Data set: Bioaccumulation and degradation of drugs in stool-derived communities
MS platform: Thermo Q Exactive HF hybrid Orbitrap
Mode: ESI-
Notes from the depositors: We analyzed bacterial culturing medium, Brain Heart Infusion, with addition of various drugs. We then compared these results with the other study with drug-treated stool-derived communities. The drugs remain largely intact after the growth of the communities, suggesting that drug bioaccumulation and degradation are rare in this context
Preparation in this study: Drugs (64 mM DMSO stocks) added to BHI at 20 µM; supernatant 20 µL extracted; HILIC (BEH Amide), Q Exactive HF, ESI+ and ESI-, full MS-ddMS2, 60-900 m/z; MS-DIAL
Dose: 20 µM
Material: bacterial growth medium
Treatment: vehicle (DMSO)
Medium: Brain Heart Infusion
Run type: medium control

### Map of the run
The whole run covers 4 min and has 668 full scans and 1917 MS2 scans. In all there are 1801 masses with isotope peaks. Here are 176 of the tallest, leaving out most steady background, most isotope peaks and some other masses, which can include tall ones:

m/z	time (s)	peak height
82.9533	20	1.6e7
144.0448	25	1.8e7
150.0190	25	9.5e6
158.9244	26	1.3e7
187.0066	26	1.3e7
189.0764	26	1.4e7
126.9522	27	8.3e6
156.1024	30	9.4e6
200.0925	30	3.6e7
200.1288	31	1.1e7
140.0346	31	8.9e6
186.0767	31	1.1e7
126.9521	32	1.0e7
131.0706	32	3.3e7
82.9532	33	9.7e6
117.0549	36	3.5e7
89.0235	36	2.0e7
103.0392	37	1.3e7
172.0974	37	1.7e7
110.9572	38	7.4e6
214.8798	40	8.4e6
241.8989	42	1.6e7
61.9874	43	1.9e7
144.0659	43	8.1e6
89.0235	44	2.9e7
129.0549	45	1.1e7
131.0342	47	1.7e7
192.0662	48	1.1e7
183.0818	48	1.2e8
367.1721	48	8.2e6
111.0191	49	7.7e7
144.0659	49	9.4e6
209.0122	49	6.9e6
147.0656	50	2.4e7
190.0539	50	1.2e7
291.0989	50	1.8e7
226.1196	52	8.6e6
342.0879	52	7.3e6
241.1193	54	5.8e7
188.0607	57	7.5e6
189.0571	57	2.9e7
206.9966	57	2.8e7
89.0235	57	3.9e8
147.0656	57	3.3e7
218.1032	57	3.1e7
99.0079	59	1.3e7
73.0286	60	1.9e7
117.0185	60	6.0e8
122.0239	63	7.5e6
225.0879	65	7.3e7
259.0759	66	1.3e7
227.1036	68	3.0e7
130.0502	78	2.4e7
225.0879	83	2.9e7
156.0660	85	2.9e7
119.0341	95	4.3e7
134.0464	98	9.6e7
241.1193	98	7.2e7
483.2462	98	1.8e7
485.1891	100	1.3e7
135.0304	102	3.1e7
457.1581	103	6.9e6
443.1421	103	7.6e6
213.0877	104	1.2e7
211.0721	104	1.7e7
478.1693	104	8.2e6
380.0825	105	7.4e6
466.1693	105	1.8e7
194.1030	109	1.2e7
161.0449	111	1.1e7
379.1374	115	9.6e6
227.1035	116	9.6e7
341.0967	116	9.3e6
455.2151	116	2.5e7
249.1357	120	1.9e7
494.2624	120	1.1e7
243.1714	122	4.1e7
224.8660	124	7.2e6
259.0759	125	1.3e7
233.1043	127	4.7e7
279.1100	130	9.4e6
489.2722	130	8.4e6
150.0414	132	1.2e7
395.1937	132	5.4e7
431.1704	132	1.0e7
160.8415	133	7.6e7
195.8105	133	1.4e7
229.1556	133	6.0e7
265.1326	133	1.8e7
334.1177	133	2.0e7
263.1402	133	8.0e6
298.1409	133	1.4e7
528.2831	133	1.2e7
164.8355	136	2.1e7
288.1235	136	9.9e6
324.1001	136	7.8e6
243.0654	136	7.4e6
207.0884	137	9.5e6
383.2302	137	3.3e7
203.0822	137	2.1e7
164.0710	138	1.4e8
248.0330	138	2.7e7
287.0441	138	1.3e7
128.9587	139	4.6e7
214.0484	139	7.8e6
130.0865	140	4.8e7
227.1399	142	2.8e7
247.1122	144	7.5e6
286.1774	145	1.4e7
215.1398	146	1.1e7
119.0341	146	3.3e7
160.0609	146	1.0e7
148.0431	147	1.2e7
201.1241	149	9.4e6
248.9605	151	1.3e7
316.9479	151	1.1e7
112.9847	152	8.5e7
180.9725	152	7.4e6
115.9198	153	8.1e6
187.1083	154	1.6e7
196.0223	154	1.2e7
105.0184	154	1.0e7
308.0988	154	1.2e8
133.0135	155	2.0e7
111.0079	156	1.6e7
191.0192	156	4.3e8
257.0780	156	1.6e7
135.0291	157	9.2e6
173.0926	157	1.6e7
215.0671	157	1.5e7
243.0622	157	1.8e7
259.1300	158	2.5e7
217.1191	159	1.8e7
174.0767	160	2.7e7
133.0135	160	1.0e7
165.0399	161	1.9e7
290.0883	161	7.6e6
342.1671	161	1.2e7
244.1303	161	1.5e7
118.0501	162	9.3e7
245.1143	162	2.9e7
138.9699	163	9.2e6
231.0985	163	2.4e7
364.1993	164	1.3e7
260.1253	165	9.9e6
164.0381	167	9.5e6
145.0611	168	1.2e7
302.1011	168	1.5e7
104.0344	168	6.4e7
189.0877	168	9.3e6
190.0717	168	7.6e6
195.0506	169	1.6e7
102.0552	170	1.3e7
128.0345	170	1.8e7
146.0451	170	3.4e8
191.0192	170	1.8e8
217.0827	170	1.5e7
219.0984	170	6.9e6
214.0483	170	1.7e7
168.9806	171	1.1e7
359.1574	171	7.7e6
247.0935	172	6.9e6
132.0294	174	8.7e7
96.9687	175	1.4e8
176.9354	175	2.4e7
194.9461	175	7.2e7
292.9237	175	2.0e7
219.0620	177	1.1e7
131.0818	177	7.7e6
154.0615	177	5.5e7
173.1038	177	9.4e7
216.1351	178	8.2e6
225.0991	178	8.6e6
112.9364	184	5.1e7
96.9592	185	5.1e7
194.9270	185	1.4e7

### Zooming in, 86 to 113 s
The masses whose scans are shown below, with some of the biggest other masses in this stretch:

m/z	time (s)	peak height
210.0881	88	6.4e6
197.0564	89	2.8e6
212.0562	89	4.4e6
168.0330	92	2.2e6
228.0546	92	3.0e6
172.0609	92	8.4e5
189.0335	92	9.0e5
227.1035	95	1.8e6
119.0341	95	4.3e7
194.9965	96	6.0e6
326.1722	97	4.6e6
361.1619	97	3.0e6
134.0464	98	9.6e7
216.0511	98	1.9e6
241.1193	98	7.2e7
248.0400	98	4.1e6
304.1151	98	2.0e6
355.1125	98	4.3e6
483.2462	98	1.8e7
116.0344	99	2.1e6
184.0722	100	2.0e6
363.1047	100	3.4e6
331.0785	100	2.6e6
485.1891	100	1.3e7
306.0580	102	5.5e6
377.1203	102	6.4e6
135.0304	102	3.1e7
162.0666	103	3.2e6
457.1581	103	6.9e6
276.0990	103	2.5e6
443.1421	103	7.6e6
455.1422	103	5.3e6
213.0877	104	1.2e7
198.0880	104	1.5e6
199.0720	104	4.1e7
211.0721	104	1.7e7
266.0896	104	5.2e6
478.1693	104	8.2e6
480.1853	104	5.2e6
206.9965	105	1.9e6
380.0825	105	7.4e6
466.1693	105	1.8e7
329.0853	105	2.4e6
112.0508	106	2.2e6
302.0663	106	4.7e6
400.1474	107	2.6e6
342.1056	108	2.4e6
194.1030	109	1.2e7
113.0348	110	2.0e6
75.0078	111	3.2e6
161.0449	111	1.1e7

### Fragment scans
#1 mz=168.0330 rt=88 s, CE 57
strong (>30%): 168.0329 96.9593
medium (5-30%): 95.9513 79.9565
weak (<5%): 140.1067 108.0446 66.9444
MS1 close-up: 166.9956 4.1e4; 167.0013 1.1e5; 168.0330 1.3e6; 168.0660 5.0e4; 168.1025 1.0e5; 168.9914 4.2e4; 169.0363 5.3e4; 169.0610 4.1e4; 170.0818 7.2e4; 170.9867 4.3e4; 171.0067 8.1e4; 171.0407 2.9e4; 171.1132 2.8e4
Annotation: Likely formula C4H11NO4S ([M-H]-, ion C4H10NO4S-). Confidence 1.00. Likely class: Organic sulfuric acids and derivatives.
Chance of each structure for C4H11NO4S [M-H]-: [2-(dimethylamino)ethoxy]sulfonic acid, CN(C)CCOS(=O)(=O)O: 18%; 2-(ethylamino)ethyl hydrogen sulfate, CCNCCOS(=O)(=O)O: 7%; (2-amino-2-methylpropyl) hydrogen sulfate, CC(C)(N)COS(=O)(=O)O: 3%; other: 72%

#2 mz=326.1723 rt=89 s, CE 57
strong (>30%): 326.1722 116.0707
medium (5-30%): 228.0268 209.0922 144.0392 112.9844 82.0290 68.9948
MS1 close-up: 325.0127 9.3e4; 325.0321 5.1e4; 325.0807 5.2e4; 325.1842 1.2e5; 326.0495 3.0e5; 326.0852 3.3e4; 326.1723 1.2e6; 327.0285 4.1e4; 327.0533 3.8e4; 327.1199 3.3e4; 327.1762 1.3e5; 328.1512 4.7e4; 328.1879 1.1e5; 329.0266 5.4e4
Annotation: Assigned product ions: 209.0922 C10H13N2O3-, 144.0392 C4H6N3O3-, 116.0707 C5H10NO2-, 82.0290 C4H4NO-. The ion is C15H24N3O5-. Confidence 0.98.

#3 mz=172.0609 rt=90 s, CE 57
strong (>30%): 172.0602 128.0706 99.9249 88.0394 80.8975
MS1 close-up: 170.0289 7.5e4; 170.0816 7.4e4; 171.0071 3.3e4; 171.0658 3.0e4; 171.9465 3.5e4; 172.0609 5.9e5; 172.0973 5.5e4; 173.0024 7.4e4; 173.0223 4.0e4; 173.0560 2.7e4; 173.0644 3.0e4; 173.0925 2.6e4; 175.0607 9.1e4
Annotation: Fragments: 128.0706 C6H10NO2-, 88.0394 C3H6NO2-. Likely formula C7H11NO4 ([M-H]-, ion C7H10NO4-). Confidence 0.96.
Chance of each structure for C7H11NO4 [M-H]-: 2-(2-oxobutanoylamino)propanoic acid, CCC(=O)C(=O)NC(C)C(=O)O: 26%; other: 74%

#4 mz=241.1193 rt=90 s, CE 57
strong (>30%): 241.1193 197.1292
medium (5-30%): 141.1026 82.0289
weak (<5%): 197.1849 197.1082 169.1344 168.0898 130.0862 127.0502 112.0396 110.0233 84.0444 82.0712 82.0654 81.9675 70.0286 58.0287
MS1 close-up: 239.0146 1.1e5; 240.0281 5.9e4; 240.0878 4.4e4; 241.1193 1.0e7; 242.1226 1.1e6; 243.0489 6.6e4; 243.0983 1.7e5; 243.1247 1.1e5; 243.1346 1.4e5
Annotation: Fragment formulas: 197.1292 C10H17N2O2-, 141.1026 C7H13N2O-, 130.0862 C6H12NO2-, 112.0396 C5H6NO2-, 82.0289 C4H4NO-, 70.0286 C3H4NO-. Likely formula C11H18N2O4 ([M-H]-, ion C11H17N2O4-). Confidence 0.98. Likely class: Carboxylic acids and derivatives.
Chance of each structure for C11H18N2O4 [M-H]-: Pyroglutamylleucine, CC(C)CC(NC(=O)C1CCC(=O)N1)C(=O)O: 41%; PyroglutamylIsoleucine, CCC(C)C(NC(=O)C1CCC(=O)N1)C(=O)O: 28%; 2-[(5-oxopyrrolidine-2-carbonyl)amino]hexanoic acid, CCCCC(NC(=O)C1CCC(=O)N1)C(=O)O: 5%; other: 26%

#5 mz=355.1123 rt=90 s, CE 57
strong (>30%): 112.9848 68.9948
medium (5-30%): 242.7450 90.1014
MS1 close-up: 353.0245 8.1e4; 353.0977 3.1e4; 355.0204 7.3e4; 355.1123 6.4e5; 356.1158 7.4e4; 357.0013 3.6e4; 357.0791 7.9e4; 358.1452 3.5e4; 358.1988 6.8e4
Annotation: Appears at about the same time as scan 4, and together they fit one molecule, C11H18N2O4, as [M-H]- there and [M+CF3COO]- here. That would make the ion C13H18F3N2O6-.

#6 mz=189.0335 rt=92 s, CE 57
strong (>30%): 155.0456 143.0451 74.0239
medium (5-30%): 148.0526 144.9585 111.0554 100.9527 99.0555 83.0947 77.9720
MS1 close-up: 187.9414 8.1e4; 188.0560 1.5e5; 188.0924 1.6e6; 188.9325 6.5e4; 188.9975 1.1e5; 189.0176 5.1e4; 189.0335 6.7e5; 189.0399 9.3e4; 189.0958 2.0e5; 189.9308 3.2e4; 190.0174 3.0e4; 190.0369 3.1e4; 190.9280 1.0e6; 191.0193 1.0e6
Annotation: Assigned product ions: 155.0456 C6H7N2O3-, 143.0451 C5H7N2O3-, 74.0239 C2H4NO2-. Likely formula C6H10N2O3S ([M-H]-, ion C6H9N2O3S-). Confidence 0.98.
Chance of each structure for C6H10N2O3S [M-H]-: 2-[[(4R)-1,3-thiazolidine-4-carbonyl]amino]acetic acid, O=C(O)CNC(=O)C1CSCN1 (in silico): 23%; other: 77%

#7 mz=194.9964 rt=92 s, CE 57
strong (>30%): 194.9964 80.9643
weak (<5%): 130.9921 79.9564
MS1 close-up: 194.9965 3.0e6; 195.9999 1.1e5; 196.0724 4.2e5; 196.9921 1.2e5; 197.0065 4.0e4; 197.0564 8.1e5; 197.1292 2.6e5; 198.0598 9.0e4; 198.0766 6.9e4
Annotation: Likely formula C5H8O6S ([M-H]-, ion C5H7O6S-). Confidence 0.99.
Chance of each structure for C5H8O6S [M-H]-: O=C(O)C(=O)CCCS(=O)(=O)O (in silico): 7%; 2-oxo-4-sulfopentanoic acid, CC(CC(=O)C(=O)O)S(=O)(=O)O: 5%; COC(=O)C(=O)CCS(=O)(=O)O (in silico): 3%; other: 85%

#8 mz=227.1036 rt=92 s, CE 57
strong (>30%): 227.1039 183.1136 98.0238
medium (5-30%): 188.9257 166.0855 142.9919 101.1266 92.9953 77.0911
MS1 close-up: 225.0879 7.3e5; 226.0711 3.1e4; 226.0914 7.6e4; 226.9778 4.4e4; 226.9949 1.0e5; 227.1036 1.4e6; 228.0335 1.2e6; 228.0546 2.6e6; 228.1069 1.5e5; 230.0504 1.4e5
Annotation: Assigned ions: 183.1136 C9H15N2O2-, 166.0855 C9H12NO2-, 98.0238 C4H4NO2-. Likely formula C10H16N2O4 ([M-H]-, ion C10H15N2O4-). Confidence 0.97.
Chance of each structure for C10H16N2O4 [M-H]-: CC(C)CC1NC(=O)C(CC(=O)O)NC1=O: 7%; 2-(5-butan-2-yl-3,6-dioxopiperazin-2-yl)acetic acid, CCC(C)C1NC(=O)C(CC(=O)O)NC1=O (in silico): 4%; other: 89%

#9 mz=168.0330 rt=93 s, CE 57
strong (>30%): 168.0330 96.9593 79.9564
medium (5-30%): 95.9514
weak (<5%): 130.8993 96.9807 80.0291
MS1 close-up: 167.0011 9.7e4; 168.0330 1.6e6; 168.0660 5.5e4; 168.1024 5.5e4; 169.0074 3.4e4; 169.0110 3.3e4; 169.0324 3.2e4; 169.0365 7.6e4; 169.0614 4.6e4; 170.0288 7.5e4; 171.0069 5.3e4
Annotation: The ion is C4H10NO4S-. Confidence 1.00. Likely class: Organic sulfuric acids and derivatives.

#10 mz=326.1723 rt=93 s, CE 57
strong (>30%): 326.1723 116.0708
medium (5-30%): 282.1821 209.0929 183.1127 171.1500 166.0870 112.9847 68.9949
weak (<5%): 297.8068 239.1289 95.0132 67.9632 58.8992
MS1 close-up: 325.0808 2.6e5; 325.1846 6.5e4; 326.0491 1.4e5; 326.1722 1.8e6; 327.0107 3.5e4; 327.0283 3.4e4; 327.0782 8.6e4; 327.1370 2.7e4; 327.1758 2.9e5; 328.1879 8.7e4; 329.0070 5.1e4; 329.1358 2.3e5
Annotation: Fragment formulas: 282.1821 C14H24N3O3-, 209.0929 C10H13N2O3-, 171.1500 C9H19N2O-, 116.0708 C5H10NO2-. The ion is C15H24N3O5-. Confidence 1.00.

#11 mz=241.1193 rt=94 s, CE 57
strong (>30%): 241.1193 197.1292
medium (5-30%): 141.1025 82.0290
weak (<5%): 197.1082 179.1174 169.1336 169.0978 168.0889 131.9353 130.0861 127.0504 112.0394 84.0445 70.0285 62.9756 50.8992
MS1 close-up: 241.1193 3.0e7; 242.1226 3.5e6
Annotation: Assigned product ions: 197.1292 C10H17N2O2-, 141.1025 C7H13N2O-, 130.0861 C6H12NO2-, 112.0394 C5H6NO2-, 82.0290 C4H4NO-, 70.0285 C3H4NO-. Likely formula C11H18N2O4 ([M-H]-, ion C11H17N2O4-). Confidence 0.99. Likely class: Carboxylic acids and derivatives.
Chance of each structure for C11H18N2O4 [M-H]-: Pyroglutamylleucine, CC(C)CC(NC(=O)C1CCC(=O)N1)C(=O)O: 41%; PyroglutamylIsoleucine, CCC(C)C(NC(=O)C1CCC(=O)N1)C(=O)O: 28%; 2-[(5-oxopyrrolidine-2-carbonyl)amino]hexanoic acid, CCCCC(NC(=O)C1CCC(=O)N1)C(=O)O: 5%; other: 26%

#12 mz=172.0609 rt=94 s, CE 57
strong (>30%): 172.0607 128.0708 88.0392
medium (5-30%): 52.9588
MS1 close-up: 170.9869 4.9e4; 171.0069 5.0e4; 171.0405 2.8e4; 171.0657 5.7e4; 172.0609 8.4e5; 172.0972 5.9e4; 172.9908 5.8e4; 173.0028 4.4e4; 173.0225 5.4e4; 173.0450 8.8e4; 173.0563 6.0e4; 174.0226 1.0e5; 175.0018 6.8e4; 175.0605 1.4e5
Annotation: Assigned product ions: 128.0708 C6H10NO2-, 88.0392 C3H6NO2-. Likely formula C7H11NO4 ([M-H]-, ion C7H10NO4-). Confidence 0.94.

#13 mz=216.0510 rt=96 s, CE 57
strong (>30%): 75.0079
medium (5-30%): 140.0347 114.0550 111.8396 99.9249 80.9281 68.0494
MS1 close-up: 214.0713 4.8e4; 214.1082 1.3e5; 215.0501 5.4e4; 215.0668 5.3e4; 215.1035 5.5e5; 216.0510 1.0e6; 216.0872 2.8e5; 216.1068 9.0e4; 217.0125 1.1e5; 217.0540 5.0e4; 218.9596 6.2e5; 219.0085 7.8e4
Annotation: Peaks explained: 140.0347 C6H6NO3-, 114.0550 C5H8NO2-, 75.0079 C2H3O3-, 68.0494 C4H6N-. Likely formula C8H11NO6 ([M-H]-, ion C8H10NO6-). Confidence 0.97. Likely class: Carboxylic acids and derivatives.
Chance of each structure for C8H11NO6 [M-H]-: O=C(O)COC(=O)N1CCCC1C(=O)O (in silico): 15%; other: 85%

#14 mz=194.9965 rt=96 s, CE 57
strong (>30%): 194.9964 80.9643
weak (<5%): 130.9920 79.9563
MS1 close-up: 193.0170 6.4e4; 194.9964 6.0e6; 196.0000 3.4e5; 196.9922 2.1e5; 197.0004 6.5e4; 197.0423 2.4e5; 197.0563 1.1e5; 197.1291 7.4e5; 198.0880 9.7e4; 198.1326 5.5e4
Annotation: Likely formula C5H8O6S ([M-H]-, ion C5H7O6S-). Confidence 0.99.
Chance of each structure for C5H8O6S [M-H]-: O=C(O)C(=O)CCCS(=O)(=O)O (in silico): 7%; 2-oxo-4-sulfopentanoic acid, CC(CC(=O)C(=O)O)S(=O)(=O)O: 5%; COC(=O)C(=O)CCS(=O)(=O)O (in silico): 3%; other: 85%

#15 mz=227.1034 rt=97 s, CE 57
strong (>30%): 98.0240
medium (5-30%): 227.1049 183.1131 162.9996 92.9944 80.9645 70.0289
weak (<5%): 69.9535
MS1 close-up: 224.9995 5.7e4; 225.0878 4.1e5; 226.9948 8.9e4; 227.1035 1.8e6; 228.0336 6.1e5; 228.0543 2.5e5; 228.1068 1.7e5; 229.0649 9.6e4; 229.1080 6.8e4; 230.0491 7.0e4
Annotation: Fragments: 183.1131 C9H15N2O2-, 98.0240 C4H4NO2-, 70.0289 C3H4NO-. Likely formula C10H16N2O4 ([M-H]-, ion C10H15N2O4-). Confidence 0.98.

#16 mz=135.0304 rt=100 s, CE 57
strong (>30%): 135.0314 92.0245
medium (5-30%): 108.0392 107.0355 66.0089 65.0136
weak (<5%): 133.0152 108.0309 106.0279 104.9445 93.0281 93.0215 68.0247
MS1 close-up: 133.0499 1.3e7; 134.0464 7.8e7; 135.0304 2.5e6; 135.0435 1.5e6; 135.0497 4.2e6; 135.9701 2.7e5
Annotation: Peaks explained: 107.0355 C4H3N4-, 92.0245 C4H2N3-, 65.0136 C3HN2-. The ion is C5H3N4O-. Confidence 1.00.

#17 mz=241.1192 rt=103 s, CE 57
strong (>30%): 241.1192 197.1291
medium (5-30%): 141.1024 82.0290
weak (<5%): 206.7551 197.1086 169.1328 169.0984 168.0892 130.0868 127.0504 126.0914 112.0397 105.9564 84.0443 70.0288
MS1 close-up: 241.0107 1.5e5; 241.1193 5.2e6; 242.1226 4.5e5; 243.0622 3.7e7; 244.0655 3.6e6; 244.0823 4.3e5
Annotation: Assigned product ions: 197.1291 C10H17N2O2-, 141.1024 C7H13N2O-, 130.0868 C6H12NO2-, 112.0397 C5H6NO2-, 82.0290 C4H4NO-, 70.0288 C3H4NO-. Likely formula C11H18N2O4 ([M-H]-, ion C11H17N2O4-). Confidence 0.99. Likely class: Carboxylic acids and derivatives.
Chance of each structure for C11H18N2O4 [M-H]-: Pyroglutamylleucine, CC(C)CC(NC(=O)C1CCC(=O)N1)C(=O)O: 41%; PyroglutamylIsoleucine, CCC(C)C(NC(=O)C1CCC(=O)N1)C(=O)O: 28%; 2-[(5-oxopyrrolidine-2-carbonyl)amino]hexanoic acid, CCCCC(NC(=O)C1CCC(=O)N1)C(=O)O: 5%; other: 26%

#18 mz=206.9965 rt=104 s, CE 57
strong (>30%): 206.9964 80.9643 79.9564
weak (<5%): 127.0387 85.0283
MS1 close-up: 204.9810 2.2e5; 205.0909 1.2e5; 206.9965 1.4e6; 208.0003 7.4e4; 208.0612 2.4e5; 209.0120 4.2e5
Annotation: Likely formula C6H8O6S ([M-H]-, ion C6H7O6S-). Confidence 0.99.
Chance of each structure for C6H8O6S [M-H]-: furaneol sulfate, CC1=C(OS(=O)(=O)O)C(=O)C(C)O1: 10%; 4.5-Dimethyl-3-hydroxy-2,5-dihydrofuran-2-one sulfate, CC1=C(OS(=O)(=O)O)C(=O)OC1C: 8%; other: 82%

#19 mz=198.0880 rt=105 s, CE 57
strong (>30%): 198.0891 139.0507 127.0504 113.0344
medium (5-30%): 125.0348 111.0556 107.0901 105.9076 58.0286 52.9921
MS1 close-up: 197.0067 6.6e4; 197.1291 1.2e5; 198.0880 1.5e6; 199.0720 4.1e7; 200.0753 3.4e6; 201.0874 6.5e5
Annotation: Assigned ions: 139.0507 C6H7N2O2-, 127.0504 C5H7N2O2-, 113.0344 C4H5N2O2-. The ion is C8H12N3O3-. Confidence 1.00. Likely class: Carboxylic acids and derivatives.

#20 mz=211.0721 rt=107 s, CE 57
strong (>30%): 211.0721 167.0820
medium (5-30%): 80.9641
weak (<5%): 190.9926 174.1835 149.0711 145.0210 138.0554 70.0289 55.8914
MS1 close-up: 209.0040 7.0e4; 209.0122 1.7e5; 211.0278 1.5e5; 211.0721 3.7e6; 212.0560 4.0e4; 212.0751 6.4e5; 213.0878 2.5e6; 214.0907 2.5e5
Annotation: Likely formula C9H12N2O4 ([M-H]-, ion C9H11N2O4-). Confidence 0.98.

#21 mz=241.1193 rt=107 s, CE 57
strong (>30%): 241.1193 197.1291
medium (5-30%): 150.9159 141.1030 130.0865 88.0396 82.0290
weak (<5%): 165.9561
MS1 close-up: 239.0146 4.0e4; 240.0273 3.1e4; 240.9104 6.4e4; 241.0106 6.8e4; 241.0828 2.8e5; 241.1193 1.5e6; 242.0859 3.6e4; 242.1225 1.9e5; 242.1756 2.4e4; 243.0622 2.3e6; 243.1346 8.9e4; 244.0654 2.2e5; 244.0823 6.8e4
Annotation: Fragment formulas: 197.1291 C10H17N2O2-, 141.1030 C7H13N2O-, 82.0290 C4H4NO-. Likely formula C11H18N2O4 ([M-H]-, ion C11H17N2O4-). Confidence 0.99. Likely class: Carboxylic acids and derivatives.
Chance of each structure for C11H18N2O4 [M-H]-: Pyroglutamylleucine, CC(C)CC(NC(=O)C1CCC(=O)N1)C(=O)O: 28%; PyroglutamylIsoleucine, CCC(C)C(NC(=O)C1CCC(=O)N1)C(=O)O: 10%; other: 62%

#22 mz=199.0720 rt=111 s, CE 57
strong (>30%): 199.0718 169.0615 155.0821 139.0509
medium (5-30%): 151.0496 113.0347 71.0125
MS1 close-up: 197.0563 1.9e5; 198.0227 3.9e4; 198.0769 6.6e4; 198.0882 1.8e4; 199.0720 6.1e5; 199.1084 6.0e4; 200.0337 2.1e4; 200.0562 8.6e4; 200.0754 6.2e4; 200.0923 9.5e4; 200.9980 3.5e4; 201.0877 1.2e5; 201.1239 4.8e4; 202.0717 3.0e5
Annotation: Assigned product ions: 169.0615 C7H9N2O3-, 155.0821 C7H11N2O2-, 151.0496 C7H7N2O2-, 139.0509 C6H7N2O2-, 113.0347 C4H5N2O2-, 71.0125 C3H3O2-. The ion is C8H11N2O4-. Confidence 0.99.

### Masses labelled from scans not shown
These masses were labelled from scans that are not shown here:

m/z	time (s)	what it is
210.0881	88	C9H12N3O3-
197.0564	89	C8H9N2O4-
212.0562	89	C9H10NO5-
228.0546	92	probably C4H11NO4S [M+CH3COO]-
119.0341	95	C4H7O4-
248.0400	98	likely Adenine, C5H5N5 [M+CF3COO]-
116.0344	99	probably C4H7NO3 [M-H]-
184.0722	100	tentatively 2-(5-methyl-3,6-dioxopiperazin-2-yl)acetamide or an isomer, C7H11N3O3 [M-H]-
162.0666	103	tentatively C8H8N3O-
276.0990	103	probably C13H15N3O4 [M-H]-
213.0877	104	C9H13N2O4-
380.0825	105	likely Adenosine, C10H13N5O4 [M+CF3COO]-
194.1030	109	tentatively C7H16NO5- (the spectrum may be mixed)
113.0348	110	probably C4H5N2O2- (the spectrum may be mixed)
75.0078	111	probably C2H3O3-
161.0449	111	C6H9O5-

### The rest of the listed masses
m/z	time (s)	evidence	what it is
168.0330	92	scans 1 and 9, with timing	probably [M-H]- of the molecule that gives 228.0546 (C4H11NO4S)
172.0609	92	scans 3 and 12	probably C7H11NO4 [M-H]-
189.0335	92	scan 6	probably C6H10N2O3S [M-H]-
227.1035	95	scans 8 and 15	probably C10H16N2O4 [M-H]-
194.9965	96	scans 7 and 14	probably C5H8O6S [M-H]-
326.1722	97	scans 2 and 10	C15H24N3O5-
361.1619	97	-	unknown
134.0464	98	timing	probably [M-H]- of the molecule that gives 248.0400 (likely Adenine)
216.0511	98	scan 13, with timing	probably C8H11NO6 [M-H]-, though it may just be [M-H+CH3COONa]- of the molecule that gives 248.0400 (likely Adenine)
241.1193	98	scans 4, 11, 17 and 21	probably C11H18N2O4 [M-H]-
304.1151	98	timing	probably [M+NO3]- of the molecule that gives 241.1193 (C11H18N2O4)
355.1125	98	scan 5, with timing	probably [M+CF3COO]- of the molecule that gives 241.1193 (C11H18N2O4)
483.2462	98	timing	probably [2M-H]- of the molecule that gives 241.1193 (C11H18N2O4)
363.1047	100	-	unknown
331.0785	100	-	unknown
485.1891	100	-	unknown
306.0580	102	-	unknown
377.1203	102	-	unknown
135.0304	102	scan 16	C5H3N4O-
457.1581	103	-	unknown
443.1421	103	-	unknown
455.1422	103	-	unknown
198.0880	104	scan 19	C8H12N3O3-
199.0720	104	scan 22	C8H11N2O4-
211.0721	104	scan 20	probably C9H12N2O4 [M-H]-
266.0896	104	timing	probably [M-H]- of the molecule that gives 380.0825 (likely Adenosine)
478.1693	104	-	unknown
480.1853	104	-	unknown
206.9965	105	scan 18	probably C6H8O6S [M-H]-
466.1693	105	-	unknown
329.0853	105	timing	probably [M+NO3]- of the molecule that gives 380.0825 (likely Adenosine)
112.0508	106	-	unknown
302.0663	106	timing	probably [M+Cl]- of the molecule that gives 380.0825 (likely Adenosine)
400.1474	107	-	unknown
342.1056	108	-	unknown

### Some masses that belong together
- At 92 s, 2 masses probably come from one molecule, C4H11NO4S: 228.0546 [M+CH3COO]- and 168.0330 [M-H]-.
- At 98 s, 2 masses probably come from one molecule, likely Adenine (C5H5N5): 248.0400 [M+CF3COO]- and 134.0464 [M-H]-.
- At 98 s, 4 masses probably come from one molecule, C11H18N2O4: 241.1193 [M-H]-, 304.1151 [M+NO3]-, 355.1125 [M+CF3COO]- and 483.2462 [2M-H]-.
- At 105 s, 4 masses probably come from one molecule, likely Adenosine (C10H13N5O4): 380.0825 [M+CF3COO]-, 266.0896 [M-H]-, 302.0663 [M+Cl]- and 329.0853 [M+NO3]-.